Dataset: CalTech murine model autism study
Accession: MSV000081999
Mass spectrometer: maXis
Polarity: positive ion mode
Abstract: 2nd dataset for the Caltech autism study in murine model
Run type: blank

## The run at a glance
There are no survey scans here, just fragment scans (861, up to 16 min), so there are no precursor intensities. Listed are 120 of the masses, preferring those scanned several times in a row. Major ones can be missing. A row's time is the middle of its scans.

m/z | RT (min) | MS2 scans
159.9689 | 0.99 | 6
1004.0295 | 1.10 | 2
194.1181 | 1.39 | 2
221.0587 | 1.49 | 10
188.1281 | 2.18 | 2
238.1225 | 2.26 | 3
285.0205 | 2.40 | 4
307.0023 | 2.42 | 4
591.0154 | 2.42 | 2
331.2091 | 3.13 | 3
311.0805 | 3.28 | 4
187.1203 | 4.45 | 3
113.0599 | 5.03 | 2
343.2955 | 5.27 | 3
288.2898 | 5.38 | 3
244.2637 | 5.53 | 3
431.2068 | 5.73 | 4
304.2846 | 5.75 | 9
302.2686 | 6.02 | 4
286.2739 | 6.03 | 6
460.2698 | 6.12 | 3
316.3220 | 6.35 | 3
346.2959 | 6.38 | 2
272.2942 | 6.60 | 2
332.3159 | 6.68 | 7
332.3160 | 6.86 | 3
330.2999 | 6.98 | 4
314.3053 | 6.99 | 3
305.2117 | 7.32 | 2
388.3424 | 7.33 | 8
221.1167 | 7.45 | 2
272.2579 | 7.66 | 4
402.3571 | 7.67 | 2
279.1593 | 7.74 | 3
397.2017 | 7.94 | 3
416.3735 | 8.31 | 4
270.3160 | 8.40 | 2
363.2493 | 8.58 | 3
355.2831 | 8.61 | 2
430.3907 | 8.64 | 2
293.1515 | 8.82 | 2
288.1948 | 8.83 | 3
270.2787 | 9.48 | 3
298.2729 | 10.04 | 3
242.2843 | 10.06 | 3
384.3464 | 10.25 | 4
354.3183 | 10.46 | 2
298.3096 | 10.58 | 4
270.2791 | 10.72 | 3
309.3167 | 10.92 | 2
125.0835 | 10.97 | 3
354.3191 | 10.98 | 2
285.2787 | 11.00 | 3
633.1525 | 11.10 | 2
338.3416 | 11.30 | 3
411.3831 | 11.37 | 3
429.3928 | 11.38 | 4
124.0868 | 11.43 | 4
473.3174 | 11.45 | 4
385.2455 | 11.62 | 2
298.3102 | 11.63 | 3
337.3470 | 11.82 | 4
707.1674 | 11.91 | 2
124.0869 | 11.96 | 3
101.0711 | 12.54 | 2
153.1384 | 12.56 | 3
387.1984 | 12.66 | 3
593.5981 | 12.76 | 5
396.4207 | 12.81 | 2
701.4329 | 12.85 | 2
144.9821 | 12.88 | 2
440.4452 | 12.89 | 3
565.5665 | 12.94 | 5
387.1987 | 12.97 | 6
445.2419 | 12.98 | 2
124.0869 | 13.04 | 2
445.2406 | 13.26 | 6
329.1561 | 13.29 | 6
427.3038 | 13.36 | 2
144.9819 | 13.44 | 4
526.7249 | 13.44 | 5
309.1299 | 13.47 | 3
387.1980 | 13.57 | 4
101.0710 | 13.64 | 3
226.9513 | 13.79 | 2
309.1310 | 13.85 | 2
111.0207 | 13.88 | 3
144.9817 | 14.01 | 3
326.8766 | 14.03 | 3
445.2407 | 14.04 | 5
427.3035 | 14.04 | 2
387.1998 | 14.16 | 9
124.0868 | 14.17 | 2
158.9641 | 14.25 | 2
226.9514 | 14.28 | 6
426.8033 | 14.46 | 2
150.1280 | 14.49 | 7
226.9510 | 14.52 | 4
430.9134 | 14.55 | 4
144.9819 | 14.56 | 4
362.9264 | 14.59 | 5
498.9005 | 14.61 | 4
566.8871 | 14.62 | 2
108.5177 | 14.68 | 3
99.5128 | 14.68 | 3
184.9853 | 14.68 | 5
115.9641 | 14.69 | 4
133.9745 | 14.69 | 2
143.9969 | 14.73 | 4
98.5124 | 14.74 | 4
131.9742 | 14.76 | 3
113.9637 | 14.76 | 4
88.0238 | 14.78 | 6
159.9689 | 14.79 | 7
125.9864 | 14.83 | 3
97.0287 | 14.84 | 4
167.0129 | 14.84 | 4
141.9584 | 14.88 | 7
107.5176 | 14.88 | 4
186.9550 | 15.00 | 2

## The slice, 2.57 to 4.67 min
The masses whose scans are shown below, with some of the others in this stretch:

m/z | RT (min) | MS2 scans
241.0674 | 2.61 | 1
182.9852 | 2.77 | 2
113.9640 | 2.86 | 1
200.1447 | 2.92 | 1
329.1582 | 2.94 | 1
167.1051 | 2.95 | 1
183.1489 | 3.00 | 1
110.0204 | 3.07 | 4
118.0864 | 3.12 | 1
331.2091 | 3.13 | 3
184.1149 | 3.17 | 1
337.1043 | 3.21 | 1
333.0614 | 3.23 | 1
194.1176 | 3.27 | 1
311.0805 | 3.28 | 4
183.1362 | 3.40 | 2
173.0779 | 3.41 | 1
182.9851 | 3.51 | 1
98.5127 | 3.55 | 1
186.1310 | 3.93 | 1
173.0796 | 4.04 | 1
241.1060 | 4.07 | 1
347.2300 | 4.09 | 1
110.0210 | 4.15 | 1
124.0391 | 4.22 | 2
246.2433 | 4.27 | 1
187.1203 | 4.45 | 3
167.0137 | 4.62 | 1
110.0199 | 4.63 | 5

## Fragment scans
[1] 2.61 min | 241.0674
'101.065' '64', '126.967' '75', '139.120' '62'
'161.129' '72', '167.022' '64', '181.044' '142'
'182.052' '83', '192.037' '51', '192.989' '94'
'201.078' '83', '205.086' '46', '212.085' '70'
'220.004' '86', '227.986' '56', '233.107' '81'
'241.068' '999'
Tentative composition C9H14NaO6+. A better scan would help confirm this.

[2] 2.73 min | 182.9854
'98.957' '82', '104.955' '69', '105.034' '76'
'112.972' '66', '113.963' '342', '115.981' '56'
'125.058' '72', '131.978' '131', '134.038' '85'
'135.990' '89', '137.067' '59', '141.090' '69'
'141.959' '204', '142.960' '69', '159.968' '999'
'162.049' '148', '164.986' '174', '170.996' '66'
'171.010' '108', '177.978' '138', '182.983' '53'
Reads as inorganic or metal-containing ion. A better scan would help confirm this.

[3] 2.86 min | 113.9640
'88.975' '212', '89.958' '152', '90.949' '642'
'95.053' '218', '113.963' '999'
Likely iron adduct ion: FeC2H4NO+. A better scan would help confirm this.

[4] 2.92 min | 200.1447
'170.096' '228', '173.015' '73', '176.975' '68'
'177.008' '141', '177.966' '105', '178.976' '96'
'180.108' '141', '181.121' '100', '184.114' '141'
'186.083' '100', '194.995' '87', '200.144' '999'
Tentative composition C14H18N+. A better scan would help confirm this.

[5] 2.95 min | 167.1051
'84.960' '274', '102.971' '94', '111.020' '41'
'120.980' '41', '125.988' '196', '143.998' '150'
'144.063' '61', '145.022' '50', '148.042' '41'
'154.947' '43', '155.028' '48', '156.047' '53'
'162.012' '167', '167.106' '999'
Tentative composition C10H15O2+.

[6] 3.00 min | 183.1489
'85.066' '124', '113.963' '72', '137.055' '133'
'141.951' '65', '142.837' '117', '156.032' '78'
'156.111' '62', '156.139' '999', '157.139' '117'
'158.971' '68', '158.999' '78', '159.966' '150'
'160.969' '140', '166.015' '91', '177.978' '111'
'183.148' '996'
Likely formula C10H18N2O ([M+H]+, ion C10H19N2O+). A better scan would help confirm this.
Peak formulas, by exact mass:
m/z 183.148 precursor
m/z 156.139 C9H18NO+ loss of HCN

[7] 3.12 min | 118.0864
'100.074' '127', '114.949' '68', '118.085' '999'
Tentative composition C5H12NO2+. A better scan would help confirm this.
Peak formulas, by exact mass:
m/z 118.085 precursor
m/z 100.074 C5H10NO+ loss of H2O

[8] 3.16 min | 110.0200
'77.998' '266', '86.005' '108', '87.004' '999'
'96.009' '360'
Reads as inorganic or metal-containing ion. A better scan would help confirm this.

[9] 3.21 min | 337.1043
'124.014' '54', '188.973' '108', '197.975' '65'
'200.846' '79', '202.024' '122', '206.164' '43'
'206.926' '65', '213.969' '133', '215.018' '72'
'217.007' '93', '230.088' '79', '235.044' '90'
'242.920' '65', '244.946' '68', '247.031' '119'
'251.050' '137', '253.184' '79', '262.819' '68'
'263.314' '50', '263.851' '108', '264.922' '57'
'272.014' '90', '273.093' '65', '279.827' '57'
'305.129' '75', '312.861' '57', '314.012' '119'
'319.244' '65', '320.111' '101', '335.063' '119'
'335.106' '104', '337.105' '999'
The ion is C18H18NaO5+. Another ion of the same compound would help confirm this.

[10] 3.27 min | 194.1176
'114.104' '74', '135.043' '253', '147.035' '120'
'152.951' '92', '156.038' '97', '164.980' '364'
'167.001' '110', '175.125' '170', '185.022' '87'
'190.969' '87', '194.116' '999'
Tentative composition C11H16NO2+.

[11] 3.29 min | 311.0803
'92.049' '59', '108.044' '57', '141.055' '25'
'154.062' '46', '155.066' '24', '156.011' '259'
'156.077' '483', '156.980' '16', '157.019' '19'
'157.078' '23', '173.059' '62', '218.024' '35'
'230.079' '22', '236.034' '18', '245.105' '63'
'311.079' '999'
[M+H]+ of C12H14N4O4S, probably Sulfadimethoxine, COc1cc(NS(=O)(=O)c2ccc(N)cc2)nc(OC)n1. Likely class: Benzene and substituted derivatives.
Possible structures for C12H14N4O4S [M+H]+ (probability):
Sulfadimethoxine, COc1cc(NS(=O)(=O)c2ccc(N)cc2)nc(OC)n1: 77%
sulphamoprine, COc1cc(OC)nc(NS(=O)(=O)c2ccc(N)cc2)n1: 9%
Sulfadoxine, COc1ncnc(NS(=O)(=O)c2ccc(N)cc2)c1OC: 5%
not listed: 9%
Peak formulas, by exact mass:
m/z 311.079 precursor
m/z 156.011 C6H6NO2S+ (*S(=O)(=O)c1ccc(N)cc1)
m/z 141.055 C7H9O3+
m/z 108.044 C6H6NO+
m/z 92.049 C6H6N+ (*c1ccc(N)cc1)

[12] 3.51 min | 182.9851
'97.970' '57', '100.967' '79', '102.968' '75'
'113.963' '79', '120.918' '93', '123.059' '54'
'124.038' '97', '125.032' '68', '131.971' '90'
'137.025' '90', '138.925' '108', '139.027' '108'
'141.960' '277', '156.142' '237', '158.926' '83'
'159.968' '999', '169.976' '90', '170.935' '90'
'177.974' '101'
Reads as inorganic or metal-containing ion. A better scan would help confirm this.

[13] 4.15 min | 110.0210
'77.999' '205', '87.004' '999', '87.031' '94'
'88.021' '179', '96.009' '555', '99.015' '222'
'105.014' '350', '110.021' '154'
Reads as inorganic or metal-containing ion. A better scan would help confirm this.

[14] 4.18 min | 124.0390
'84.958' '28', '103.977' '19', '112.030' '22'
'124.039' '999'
Tentative composition C6H6NO2+. A better scan would help confirm this.

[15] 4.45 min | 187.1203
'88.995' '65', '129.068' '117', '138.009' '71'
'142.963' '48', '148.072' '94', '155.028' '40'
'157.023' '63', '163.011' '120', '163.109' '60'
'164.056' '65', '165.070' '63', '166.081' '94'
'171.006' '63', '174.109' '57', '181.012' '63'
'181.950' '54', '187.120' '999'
The ion is C10H16N2Na+. Another ion of the same compound would help confirm this.

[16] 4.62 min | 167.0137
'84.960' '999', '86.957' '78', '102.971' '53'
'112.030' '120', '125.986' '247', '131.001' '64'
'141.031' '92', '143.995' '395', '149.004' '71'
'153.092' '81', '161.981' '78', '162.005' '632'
Likely manganese adduct ion: MnC6H10NO+.

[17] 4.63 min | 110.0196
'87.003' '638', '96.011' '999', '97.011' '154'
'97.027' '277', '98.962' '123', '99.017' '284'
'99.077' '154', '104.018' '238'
Reads as inorganic or metal-containing ion. A better scan would help confirm this.

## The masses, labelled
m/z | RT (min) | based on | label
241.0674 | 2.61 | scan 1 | tentatively C9H14NaO6+
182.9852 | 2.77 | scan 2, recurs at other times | probably an inorganic or metal-containing ion (perhaps background, or a peak's tail)
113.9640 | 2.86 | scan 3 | probably an iron adduct ion
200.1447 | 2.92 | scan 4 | tentatively C14H18N+
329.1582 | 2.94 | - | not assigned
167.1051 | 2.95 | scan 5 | tentatively C10H15O2+
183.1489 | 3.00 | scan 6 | probably C10H18N2O [M+H]+
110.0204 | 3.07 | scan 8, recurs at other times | probably an inorganic or metal-containing ion (perhaps background, or a peak's tail)
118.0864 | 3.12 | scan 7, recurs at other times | tentatively C5H12NO2+ (perhaps background, or a peak's tail)
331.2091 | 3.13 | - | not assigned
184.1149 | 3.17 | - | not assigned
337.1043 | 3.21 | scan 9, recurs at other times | probably C18H18NaO5+ (perhaps background, or a peak's tail)
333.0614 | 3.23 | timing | probably [M+Na]+ of the molecule that gives 311.0805 (likely Sulfadimethoxine), often an added standard
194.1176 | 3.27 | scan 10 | tentatively C11H16NO2+
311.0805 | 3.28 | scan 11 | likely Sulfadimethoxine, C12H14N4O4S [M+H]+, often an added standard
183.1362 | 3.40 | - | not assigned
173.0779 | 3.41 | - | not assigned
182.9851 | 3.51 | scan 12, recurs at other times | probably an inorganic or metal-containing ion (perhaps background, or a peak's tail)
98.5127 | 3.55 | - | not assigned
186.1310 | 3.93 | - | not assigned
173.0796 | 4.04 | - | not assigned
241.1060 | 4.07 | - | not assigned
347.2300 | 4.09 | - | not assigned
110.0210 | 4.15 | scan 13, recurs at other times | probably an inorganic or metal-containing ion (perhaps background, or a peak's tail)
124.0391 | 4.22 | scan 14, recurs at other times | tentatively C6H6NO2+ (perhaps background, or a peak's tail)
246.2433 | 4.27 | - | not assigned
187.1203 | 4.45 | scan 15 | probably C10H16N2Na+
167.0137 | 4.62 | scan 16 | probably a manganese adduct ion
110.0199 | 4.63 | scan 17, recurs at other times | probably an inorganic or metal-containing ion (perhaps background, or a peak's tail)

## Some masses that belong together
- At 3.28 min, 2 masses probably come from one molecule, likely Sulfadimethoxine (C12H14N4O4S), often an added standard: 311.0805 [M+H]+ and 333.0614 [M+Na]+.